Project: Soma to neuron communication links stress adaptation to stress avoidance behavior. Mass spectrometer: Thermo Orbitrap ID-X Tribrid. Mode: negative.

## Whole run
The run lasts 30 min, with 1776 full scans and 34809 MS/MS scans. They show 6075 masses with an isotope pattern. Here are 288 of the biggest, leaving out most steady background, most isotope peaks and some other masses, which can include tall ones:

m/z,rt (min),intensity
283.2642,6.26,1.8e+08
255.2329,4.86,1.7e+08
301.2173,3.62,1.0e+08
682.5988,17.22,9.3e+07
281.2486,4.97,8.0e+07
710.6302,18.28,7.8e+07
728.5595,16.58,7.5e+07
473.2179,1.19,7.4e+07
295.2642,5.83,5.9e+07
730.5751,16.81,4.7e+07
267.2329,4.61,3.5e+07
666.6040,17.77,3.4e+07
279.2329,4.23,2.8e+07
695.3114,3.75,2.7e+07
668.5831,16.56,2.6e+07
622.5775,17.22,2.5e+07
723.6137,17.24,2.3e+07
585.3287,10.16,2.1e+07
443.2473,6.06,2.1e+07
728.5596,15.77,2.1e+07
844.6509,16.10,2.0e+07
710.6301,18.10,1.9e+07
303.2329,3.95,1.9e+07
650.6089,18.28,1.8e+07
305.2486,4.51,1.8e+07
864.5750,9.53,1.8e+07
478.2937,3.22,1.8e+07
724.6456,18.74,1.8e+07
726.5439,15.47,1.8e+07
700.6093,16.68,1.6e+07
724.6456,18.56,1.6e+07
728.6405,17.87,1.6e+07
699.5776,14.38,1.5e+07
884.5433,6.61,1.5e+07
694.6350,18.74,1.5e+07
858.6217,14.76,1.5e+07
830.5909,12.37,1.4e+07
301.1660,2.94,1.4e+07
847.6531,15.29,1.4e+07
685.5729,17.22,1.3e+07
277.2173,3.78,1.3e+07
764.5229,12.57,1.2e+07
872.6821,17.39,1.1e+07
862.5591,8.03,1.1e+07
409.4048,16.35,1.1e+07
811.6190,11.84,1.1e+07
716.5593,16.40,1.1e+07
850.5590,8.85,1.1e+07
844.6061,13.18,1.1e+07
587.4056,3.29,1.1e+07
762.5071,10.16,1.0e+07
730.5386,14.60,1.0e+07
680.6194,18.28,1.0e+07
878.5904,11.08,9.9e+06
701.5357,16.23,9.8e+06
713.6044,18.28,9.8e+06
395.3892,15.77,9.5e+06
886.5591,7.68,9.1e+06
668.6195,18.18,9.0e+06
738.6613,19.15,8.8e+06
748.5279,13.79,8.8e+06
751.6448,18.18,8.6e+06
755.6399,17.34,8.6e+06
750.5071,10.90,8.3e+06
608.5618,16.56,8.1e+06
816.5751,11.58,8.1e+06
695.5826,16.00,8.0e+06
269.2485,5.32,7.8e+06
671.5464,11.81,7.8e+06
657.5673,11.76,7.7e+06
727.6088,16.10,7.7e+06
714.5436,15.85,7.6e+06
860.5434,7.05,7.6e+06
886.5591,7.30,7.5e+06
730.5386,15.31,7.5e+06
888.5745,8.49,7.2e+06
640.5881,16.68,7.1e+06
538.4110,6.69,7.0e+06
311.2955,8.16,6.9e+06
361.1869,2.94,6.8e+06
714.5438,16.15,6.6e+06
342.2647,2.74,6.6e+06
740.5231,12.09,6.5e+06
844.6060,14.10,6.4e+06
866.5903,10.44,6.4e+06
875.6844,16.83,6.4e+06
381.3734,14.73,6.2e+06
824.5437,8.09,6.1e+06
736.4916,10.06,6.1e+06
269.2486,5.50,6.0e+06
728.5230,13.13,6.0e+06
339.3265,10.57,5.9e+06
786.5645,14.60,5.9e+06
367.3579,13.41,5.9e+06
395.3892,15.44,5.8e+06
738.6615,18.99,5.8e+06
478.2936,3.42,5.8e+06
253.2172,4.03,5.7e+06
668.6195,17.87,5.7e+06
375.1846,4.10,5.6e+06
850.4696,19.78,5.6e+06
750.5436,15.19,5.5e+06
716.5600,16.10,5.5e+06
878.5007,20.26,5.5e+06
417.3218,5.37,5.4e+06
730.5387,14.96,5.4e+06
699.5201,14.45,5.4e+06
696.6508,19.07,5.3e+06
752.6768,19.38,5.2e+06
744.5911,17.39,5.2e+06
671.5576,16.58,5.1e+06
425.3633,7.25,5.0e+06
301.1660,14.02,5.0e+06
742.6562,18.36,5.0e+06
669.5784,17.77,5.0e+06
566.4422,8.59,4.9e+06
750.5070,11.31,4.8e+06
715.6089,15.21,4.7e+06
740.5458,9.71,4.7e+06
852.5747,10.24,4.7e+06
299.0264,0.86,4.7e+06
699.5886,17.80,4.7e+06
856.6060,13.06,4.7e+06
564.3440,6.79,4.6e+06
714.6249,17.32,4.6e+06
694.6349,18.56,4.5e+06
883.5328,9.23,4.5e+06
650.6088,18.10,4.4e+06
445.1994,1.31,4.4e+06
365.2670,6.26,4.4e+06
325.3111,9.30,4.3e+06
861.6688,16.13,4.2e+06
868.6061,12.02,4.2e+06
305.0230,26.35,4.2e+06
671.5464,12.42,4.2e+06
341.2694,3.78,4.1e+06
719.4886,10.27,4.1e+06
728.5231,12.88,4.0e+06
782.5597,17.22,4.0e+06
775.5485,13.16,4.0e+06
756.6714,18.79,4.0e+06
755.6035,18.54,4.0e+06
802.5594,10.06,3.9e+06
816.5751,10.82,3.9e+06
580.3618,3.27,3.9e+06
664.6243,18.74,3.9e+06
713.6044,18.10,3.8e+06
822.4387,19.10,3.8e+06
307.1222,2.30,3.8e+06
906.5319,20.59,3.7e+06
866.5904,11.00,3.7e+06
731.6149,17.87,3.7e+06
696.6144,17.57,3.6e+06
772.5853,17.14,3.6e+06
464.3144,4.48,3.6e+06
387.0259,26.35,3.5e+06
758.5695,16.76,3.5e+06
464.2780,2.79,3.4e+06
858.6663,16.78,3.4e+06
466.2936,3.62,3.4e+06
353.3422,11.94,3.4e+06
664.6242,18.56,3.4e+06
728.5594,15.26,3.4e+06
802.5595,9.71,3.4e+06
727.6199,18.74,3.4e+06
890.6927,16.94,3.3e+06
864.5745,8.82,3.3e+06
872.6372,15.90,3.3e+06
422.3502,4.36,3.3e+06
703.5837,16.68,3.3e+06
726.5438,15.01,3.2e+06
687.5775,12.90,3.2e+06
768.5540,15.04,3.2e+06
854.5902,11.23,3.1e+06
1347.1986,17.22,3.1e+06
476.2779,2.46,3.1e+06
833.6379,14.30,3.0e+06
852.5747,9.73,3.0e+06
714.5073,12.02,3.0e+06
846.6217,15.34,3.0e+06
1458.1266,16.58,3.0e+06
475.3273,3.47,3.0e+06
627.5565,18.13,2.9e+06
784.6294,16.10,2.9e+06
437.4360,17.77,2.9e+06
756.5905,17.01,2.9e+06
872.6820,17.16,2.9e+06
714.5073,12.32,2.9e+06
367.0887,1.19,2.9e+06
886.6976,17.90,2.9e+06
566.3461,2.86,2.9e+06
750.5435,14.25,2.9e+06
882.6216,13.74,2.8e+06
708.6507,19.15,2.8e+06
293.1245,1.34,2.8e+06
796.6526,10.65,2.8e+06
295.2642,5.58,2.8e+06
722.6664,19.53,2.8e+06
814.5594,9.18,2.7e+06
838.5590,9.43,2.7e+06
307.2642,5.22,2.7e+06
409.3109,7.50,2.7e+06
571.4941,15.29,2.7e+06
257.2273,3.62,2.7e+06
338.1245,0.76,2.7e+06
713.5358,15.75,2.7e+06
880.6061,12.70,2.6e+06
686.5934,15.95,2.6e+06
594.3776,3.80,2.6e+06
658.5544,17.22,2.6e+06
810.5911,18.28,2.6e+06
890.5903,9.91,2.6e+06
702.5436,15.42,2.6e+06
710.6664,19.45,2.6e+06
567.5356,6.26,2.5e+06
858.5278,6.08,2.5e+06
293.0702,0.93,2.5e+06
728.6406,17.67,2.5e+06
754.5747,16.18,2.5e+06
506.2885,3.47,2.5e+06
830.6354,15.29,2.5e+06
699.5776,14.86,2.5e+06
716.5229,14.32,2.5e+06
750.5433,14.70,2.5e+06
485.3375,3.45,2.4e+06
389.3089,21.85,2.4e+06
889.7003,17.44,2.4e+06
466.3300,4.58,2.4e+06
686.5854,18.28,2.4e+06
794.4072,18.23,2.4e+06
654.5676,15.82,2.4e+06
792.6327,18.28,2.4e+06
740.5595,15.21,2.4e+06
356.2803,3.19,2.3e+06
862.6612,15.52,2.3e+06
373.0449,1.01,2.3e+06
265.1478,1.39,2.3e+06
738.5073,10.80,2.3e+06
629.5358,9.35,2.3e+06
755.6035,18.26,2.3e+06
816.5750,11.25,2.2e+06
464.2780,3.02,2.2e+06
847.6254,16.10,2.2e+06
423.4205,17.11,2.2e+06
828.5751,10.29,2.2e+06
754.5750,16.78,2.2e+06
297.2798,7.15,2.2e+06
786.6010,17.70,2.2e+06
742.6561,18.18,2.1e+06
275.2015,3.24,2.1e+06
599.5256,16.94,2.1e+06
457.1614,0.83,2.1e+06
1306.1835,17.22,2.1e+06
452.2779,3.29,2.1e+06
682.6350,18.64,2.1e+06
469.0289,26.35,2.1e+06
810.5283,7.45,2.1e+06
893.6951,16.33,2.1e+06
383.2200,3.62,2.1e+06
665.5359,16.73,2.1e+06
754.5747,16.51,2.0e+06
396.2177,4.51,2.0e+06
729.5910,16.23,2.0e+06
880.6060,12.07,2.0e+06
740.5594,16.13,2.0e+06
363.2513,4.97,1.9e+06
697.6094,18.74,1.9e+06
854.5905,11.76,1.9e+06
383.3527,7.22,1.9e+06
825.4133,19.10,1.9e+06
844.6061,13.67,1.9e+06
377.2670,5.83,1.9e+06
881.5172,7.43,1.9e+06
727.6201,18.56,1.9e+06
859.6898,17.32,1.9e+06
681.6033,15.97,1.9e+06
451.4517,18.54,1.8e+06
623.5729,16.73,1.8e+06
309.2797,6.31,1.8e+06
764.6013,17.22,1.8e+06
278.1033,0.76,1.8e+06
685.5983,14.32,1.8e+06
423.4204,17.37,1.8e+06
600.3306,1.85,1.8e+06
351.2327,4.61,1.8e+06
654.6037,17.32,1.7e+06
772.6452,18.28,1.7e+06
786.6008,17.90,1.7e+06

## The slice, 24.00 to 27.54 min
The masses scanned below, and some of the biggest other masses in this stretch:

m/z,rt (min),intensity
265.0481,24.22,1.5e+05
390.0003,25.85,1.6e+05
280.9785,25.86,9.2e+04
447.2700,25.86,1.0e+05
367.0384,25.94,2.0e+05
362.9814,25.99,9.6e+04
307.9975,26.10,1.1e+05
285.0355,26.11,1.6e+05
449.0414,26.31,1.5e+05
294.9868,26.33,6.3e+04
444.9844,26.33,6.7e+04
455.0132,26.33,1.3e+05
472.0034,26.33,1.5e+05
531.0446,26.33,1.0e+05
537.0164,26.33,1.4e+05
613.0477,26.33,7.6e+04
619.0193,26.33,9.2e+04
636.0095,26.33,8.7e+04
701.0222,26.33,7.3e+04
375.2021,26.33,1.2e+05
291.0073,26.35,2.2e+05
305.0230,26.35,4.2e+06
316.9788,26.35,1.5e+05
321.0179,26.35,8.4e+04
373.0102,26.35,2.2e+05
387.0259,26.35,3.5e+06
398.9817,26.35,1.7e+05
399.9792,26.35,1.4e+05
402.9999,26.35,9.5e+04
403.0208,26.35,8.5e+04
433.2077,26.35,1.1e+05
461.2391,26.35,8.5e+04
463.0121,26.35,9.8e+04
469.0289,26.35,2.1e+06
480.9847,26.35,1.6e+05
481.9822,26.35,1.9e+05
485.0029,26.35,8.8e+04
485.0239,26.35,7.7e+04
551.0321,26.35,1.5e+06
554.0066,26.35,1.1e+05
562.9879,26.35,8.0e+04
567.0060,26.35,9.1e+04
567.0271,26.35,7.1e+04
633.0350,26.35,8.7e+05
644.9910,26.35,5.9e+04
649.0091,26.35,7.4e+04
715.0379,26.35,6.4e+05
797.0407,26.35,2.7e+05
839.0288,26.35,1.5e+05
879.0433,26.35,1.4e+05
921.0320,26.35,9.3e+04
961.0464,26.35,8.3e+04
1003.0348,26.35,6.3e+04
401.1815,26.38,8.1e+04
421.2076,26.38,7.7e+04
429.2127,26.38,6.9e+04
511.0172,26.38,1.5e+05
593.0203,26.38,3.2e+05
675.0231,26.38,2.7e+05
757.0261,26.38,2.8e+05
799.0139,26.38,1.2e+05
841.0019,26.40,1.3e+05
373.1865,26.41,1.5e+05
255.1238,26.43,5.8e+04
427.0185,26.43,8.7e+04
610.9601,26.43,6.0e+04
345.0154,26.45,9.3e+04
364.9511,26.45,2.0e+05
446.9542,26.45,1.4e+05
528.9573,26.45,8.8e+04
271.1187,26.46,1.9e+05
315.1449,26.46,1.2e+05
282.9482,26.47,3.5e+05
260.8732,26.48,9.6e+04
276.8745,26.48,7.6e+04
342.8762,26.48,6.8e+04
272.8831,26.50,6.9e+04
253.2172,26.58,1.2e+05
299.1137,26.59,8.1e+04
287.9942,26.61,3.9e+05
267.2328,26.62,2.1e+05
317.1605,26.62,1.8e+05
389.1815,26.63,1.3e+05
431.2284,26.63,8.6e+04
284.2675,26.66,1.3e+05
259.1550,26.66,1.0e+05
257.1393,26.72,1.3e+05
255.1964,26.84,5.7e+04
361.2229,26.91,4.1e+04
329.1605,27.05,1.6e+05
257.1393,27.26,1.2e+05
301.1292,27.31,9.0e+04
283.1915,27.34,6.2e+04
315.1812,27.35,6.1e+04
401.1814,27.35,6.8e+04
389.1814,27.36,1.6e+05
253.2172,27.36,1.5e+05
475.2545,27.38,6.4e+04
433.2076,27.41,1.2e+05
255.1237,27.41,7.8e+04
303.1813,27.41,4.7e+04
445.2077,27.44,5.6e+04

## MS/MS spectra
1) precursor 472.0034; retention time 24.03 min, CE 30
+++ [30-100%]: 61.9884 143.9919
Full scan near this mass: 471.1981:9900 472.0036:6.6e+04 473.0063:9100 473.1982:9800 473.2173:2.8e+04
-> Reads as salt cluster ion (C10H15NO13Na5-). (p = 0.69)

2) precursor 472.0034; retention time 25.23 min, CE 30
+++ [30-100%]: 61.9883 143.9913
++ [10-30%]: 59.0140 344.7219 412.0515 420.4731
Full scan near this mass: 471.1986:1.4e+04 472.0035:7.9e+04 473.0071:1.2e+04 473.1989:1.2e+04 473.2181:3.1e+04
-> Reads as salt cluster ion (C10H15NO13Na5-). (p = 0.53)

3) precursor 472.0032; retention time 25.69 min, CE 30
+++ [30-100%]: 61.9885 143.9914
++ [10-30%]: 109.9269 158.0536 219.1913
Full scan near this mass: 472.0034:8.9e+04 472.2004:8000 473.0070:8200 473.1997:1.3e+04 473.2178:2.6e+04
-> Reads as salt cluster ion (C10H15NO13Na5-). (p = 0.67)

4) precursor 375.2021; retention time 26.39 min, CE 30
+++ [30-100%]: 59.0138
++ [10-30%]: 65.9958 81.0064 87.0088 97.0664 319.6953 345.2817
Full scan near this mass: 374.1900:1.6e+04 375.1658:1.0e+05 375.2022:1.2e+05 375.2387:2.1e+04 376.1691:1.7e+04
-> The ion is C18H31O8-. (p = 1.00).
Fragment ions: 59.0138: C2H3O2- | 87.0088: C3H3O3- | 97.0664: C6H9O-

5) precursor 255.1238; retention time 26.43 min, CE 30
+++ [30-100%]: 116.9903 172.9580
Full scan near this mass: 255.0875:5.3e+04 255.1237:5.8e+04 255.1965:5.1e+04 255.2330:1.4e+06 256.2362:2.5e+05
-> Best ion formula, uncertain: C13H19O5-. A better scan would help confirm this. The spectrum may be mixed.

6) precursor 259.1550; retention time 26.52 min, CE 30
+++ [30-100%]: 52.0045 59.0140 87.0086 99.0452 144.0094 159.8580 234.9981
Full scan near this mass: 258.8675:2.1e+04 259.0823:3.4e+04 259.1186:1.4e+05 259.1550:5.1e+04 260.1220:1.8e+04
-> Best ion formula, uncertain: C13H23O5-. (p = 0.85) The spectrum may be mixed.
Fragment ions: 59.0140: C2H3O2- | 87.0086: C3H3O3- | 99.0452: C5H7O2-

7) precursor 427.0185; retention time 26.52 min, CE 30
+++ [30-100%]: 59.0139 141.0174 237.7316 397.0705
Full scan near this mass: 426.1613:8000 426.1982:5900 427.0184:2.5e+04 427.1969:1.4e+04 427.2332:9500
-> Reads as salt cluster ion (C10H16O11Na5-). A better scan would help confirm this. (p = 0.91) The spectrum may be mixed.

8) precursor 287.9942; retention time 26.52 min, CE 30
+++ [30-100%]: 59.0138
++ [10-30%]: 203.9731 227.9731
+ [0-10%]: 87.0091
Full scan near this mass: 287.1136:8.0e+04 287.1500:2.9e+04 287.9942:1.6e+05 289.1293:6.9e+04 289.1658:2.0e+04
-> Mass differences fit C2H4O2 to 227.9731. Formula candidates: C6H11NO8PS-, score 0.54. The first would be C6H12NO8PS as [M-H]-. Assuming C6H11NO8PS-: assigned product ions: 227.9731 C4H7NO6PS-, 203.9731 C2H7NO6PS-, 59.0138 C2H3O2-.

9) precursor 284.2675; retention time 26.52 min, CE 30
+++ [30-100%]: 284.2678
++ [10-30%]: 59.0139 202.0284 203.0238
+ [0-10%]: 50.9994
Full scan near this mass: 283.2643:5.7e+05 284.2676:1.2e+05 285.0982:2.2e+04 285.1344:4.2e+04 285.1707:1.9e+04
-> Best ion formula, uncertain: C18H35O2-. What was isolated is the M+1 isotope of that ion.

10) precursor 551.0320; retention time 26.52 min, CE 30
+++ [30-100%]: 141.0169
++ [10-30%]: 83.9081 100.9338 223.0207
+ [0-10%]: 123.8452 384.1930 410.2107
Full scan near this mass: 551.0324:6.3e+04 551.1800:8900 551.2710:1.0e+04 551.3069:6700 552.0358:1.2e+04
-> Reads as salt cluster ion (C14H21O14Na6-). A better scan would help confirm this. (p = 0.92)

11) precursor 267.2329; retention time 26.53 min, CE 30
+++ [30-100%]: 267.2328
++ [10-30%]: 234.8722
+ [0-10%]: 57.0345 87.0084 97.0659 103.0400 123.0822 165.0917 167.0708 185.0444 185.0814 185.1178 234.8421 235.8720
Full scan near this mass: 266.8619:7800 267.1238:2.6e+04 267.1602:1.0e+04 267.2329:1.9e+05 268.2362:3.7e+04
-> Unknown.

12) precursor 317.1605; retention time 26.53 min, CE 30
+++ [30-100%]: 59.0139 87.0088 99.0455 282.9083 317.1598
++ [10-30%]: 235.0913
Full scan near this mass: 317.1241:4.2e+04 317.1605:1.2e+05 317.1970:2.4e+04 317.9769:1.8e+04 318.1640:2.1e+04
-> Best ion formula, uncertain: C15H25O7-. (p = 0.72).
Fragment ions: 59.0139: C2H3O2- | 87.0088: C3H3O3- | 99.0455: C5H7O2- | 317.1598: C15H25O7- precursor

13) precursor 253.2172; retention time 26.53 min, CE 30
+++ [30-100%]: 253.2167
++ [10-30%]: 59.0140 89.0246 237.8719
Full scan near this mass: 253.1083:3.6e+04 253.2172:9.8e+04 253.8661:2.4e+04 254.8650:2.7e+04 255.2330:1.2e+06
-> The ion is C16H29O2-. A better scan would help confirm this. The spectrum may be mixed.

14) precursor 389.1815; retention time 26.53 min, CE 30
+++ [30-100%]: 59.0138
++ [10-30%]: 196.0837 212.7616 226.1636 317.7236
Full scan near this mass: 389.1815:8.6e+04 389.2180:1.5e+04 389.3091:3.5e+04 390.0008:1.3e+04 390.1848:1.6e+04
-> Best ion formula, uncertain: C18H29O9-. (p = 0.72).
Fragment ions: 59.0138: C2H3O2-

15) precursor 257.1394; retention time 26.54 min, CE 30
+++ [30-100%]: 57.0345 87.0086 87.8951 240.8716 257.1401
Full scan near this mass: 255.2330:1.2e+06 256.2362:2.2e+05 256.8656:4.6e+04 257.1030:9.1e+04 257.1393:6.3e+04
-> The ion is C13H21O5-. A better scan would help confirm this. The spectrum may be mixed.

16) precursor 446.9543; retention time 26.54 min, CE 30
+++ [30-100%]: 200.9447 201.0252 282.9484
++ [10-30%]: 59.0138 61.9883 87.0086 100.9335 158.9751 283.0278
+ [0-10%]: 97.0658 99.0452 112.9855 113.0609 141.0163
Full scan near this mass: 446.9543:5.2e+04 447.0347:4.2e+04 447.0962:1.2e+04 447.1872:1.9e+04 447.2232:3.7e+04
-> Reads as inorganic or metal-containing ion. A better scan would help confirm this. (p = 0.78) The spectrum may be mixed.

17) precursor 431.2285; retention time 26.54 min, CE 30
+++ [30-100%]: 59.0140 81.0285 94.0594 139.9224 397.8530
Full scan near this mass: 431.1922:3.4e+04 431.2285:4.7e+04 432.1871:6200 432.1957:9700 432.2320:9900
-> Best ion formula, uncertain: C21H35O9-. A better scan would help confirm this. Some main peaks are unassigned, so the spectrum may be mixed.

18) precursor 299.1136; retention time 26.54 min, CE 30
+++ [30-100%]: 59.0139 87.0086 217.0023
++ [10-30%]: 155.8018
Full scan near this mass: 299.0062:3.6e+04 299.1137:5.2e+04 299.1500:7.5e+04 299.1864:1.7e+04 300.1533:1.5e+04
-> Best ion formula, uncertain: C14H19O7-. Another ion of the same compound would help confirm this. Some main peaks are unassigned, so the spectrum may be mixed. The spectrum may be mixed.

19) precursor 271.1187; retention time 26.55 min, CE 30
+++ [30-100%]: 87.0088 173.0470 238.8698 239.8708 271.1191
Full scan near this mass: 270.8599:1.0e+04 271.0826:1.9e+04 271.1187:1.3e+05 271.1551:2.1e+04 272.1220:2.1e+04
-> The ion is C13H19O6-. A better scan would help confirm this.

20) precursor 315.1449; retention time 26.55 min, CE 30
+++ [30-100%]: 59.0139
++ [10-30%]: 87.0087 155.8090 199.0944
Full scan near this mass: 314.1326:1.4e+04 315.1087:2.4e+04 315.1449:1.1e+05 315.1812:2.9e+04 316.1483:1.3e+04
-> Best ion formula, uncertain: C15H23O7-. A better scan would help confirm this. (p = 0.73).
Fragment ions: 59.0139: C2H3O2- | 87.0087: C3H3O3-

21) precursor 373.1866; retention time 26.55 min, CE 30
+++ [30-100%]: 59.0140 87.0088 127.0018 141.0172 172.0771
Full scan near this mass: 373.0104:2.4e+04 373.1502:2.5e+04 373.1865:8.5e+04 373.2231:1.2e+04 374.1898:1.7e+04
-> Best ion formula, uncertain: C18H29O8-. Some main peaks are unassigned, so the spectrum may be mixed.

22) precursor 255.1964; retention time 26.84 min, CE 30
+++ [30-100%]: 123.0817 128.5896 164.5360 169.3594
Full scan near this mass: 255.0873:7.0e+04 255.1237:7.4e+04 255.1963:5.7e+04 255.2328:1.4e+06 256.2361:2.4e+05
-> Best ion formula, uncertain: C15H27O3-. A better scan would help confirm this. The spectrum may be mixed.

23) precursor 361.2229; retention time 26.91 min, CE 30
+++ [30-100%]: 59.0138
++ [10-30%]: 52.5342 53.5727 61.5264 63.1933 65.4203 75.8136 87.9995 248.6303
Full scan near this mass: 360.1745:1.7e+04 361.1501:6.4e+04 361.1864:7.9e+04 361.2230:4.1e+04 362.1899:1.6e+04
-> The ion is C18H33O7-. A better scan would help confirm this. Some main peaks are unassigned, so the spectrum may be mixed. The spectrum may be mixed.

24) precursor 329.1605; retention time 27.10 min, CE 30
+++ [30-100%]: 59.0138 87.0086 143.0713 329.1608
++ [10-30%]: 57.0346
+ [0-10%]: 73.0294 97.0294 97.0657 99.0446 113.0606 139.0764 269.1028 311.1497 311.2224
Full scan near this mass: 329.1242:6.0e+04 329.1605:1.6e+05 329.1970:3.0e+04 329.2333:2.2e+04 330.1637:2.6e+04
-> The ion is C16H25O7-. (p = 0.98).
Fragment ions: 57.0346: C3H5O- | 59.0138: C2H3O2- | 73.0294: C3H5O2- | 87.0086: C3H3O3- | 97.0294: C5H5O2- | 97.0657: C6H9O- | 99.0446: C5H7O2- | 113.0606: C6H9O2- | 139.0764: C8H11O2- | 143.0713: C7H11O3- | 269.1028: C13H17O6- (C3H8O lost) | 311.1497: C16H23O6- (H2O lost) | 329.1608: C16H25O7- precursor

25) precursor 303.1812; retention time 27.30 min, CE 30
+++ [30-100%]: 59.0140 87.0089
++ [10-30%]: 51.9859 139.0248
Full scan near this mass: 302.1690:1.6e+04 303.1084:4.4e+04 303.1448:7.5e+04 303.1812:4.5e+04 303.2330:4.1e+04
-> The ion is C15H27O6-. (p = 0.94).
Fragment ions: 59.0140: C2H3O2- | 87.0089: C3H3O3- | 139.0248: C3H7O6-

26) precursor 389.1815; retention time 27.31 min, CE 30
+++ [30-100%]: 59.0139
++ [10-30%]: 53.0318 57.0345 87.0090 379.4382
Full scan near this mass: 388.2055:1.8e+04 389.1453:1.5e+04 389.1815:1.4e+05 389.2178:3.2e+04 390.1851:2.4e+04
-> The ion is C18H29O9-. (p = 0.94).
Fragment ions: 57.0345: C3H5O- | 59.0139: C2H3O2- | 87.0090: C3H3O3-

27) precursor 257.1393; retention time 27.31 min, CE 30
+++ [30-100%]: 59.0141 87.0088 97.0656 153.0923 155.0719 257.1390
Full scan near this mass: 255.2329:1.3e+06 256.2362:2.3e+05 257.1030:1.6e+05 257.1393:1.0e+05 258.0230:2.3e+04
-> The ion is C13H21O5-. (p = 0.95).
Fragment ions: 59.0141: C2H3O2- | 87.0088: C3H3O3- | 97.0656: C6H9O- | 153.0923: C9H13O2- | 155.0719: C8H11O3- | 257.1390: C13H21O5- precursor

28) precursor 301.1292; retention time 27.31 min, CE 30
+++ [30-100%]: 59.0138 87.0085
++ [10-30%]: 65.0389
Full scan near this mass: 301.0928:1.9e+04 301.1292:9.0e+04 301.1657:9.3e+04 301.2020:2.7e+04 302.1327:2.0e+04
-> The ion is C14H21O7-. (p = 0.92).
Fragment ions: 59.0138: C2H3O2- | 65.0389: C5H5- | 87.0085: C3H3O3-

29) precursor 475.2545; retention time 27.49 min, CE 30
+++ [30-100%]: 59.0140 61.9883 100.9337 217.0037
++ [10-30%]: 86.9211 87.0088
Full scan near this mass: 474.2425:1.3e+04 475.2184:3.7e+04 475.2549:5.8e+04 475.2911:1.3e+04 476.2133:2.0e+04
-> Best ion formula, uncertain: C23H39O10-. Another ion of the same compound would help confirm this. Some main peaks are unassigned, so the spectrum may be mixed. The spectrum may be mixed.

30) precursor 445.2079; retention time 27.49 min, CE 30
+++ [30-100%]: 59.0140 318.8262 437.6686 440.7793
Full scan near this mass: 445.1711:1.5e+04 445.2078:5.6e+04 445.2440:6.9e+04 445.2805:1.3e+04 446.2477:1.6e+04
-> Best ion formula, uncertain: C21H33O10-. A better scan would help confirm this. Some main peaks are unassigned, so the spectrum may be mixed. The spectrum may be mixed.

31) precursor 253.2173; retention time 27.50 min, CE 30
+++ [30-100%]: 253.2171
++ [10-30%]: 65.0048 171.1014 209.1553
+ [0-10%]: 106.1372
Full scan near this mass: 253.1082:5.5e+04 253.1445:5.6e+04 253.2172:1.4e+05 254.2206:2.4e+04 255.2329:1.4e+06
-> C16H29O2-; most likely C16H30O2 as [M-H]-. No structure assigned.

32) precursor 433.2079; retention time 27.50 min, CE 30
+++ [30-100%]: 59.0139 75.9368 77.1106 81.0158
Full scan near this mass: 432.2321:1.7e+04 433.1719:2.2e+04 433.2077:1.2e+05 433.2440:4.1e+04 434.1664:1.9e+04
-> The ion is C20H33O10-. A better scan would help confirm this. (p = 0.96).
Fragment ions: 59.0139: C2H3O2-

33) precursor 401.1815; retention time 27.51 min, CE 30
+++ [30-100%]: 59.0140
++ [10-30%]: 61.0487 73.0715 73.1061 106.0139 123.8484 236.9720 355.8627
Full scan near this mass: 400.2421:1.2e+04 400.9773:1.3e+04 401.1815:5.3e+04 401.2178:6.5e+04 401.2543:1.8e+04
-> Best ion formula, uncertain: C19H29O9-. A better scan would help confirm this. Some main peaks are unassigned, so the spectrum may be mixed. The spectrum may be mixed.

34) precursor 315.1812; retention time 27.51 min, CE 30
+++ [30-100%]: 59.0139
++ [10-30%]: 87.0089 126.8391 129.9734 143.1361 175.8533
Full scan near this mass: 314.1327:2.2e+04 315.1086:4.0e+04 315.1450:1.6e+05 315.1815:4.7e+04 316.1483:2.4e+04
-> Best ion formula, uncertain: C16H27O6-. (p = 0.76) The spectrum may be mixed.
Fragment ions: 59.0139: C2H3O2- | 87.0089: C3H3O3-

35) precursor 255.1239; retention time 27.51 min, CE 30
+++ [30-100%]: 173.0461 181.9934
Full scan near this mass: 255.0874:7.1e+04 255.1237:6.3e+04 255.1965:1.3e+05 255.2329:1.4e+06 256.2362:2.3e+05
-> The ion is C13H19O5-. A better scan would help confirm this. (p = 0.91) The spectrum may be mixed.
Fragment ions: 173.0461: C7H9O5- (C6H10 lost)

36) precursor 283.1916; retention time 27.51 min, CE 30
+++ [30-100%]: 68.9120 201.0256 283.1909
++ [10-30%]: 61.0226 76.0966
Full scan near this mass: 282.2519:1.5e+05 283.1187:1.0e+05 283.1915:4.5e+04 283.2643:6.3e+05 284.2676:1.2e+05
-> The ion is C16H27O4-. A better scan would help confirm this. The spectrum may be mixed.

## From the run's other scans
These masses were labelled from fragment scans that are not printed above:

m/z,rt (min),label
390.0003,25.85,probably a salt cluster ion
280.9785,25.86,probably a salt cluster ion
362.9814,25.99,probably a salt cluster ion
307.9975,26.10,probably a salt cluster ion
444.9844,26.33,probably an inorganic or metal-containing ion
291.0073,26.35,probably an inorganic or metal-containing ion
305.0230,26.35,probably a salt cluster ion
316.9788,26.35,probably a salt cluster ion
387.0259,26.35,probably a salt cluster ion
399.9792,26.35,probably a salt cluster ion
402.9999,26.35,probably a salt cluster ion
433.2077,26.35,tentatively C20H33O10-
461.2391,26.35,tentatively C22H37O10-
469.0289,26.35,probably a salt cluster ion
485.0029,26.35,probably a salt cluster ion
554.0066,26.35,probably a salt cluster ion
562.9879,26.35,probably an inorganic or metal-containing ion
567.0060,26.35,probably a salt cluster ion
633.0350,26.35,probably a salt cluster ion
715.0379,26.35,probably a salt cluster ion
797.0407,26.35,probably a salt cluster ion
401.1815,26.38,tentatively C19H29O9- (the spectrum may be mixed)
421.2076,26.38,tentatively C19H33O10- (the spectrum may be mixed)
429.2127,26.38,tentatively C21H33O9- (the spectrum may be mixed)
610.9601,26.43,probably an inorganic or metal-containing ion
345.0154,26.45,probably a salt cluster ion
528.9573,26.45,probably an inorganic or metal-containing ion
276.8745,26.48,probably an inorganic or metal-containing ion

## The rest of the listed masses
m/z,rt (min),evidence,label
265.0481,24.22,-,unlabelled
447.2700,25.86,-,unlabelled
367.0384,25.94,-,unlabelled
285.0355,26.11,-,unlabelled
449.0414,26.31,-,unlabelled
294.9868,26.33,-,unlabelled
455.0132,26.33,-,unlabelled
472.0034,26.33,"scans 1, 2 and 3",probably a salt cluster ion
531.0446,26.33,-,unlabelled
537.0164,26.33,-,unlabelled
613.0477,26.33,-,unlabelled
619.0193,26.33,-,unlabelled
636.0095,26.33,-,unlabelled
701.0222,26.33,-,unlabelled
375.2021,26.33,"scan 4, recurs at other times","C18H31O8- (perhaps background, or a peak's tail)"
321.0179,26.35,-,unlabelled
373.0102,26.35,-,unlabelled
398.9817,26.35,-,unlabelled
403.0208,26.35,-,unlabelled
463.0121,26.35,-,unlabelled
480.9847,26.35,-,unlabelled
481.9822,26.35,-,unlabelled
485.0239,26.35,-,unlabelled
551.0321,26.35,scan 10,probably a salt cluster ion
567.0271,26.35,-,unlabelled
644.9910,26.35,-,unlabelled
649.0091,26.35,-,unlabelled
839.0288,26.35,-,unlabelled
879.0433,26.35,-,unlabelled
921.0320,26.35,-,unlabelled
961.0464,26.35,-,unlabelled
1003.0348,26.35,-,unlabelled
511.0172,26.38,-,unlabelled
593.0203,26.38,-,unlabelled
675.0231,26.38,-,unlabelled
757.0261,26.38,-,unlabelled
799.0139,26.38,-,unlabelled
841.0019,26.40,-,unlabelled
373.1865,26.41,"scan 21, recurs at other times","tentatively C18H29O8- (the spectrum may be mixed) (perhaps background, or a peak's tail)"
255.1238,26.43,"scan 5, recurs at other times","tentatively C13H19O5- (the spectrum may be mixed) (perhaps background, or a peak's tail)"
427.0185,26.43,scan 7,probably a salt cluster ion
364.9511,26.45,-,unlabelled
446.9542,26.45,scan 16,probably an inorganic or metal-containing ion
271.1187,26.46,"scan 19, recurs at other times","probably C13H19O6- (perhaps background, or a peak's tail)"
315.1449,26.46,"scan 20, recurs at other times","tentatively C15H23O7- (perhaps background, or a peak's tail)"
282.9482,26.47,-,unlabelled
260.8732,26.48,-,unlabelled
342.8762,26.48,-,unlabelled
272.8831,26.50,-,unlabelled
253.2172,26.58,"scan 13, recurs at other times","probably C16H29O2- (the spectrum may be mixed) (perhaps background, or a peak's tail)"
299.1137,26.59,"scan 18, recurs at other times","tentatively C14H19O7- (the spectrum may be mixed) (perhaps background, or a peak's tail)"
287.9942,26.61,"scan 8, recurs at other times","unlabelled (perhaps background, or a peak's tail)"
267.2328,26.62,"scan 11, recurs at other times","unlabelled (perhaps background, or a peak's tail)"
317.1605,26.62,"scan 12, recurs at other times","tentatively C15H25O7- (perhaps background, or a peak's tail)"
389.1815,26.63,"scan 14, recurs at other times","tentatively C18H29O9- (perhaps background, or a peak's tail)"
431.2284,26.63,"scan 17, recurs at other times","tentatively C21H35O9- (the spectrum may be mixed) (perhaps background, or a peak's tail)"
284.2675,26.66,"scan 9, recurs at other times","perhaps an isotope peak of C18H35O2- (perhaps background, or a peak's tail)"
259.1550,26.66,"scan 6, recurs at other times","tentatively C13H23O5- (the spectrum may be mixed) (perhaps background, or a peak's tail)"
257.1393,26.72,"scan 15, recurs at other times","probably C13H21O5- (the spectrum may be mixed) (perhaps background, or a peak's tail)"
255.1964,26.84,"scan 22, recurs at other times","tentatively C15H27O3- (the spectrum may be mixed) (perhaps background, or a peak's tail)"
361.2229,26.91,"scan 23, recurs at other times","probably C18H33O7- (the spectrum may be mixed) (perhaps background, or a peak's tail)"
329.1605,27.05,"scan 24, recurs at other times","C16H25O7- (perhaps background, or a peak's tail)"
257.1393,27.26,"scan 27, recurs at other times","C13H21O5- (perhaps background, or a peak's tail)"
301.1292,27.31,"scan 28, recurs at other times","C14H21O7- (perhaps background, or a peak's tail)"
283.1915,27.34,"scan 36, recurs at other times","probably C16H27O4- (the spectrum may be mixed) (perhaps background, or a peak's tail)"
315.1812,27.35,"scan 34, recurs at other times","tentatively C16H27O6- (the spectrum may be mixed) (perhaps background, or a peak's tail)"
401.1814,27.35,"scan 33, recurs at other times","tentatively C19H29O9- (the spectrum may be mixed) (perhaps background, or a peak's tail)"
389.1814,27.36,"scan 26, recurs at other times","C18H29O9- (perhaps background, or a peak's tail)"
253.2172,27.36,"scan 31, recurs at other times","probably C16H30O2 [M-H]- (perhaps background, or a peak's tail)"
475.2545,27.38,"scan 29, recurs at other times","tentatively C23H39O10- (the spectrum may be mixed) (perhaps background, or a peak's tail)"
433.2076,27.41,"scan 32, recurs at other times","probably C20H33O10- (perhaps background, or a peak's tail)"
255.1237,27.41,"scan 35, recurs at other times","probably C13H19O5- (the spectrum may be mixed) (perhaps background, or a peak's tail)"
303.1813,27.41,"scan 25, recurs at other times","C15H27O6- (perhaps background, or a peak's tail)"
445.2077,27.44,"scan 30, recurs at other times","tentatively C21H33O10- (the spectrum may be mixed) (perhaps background, or a peak's tail)"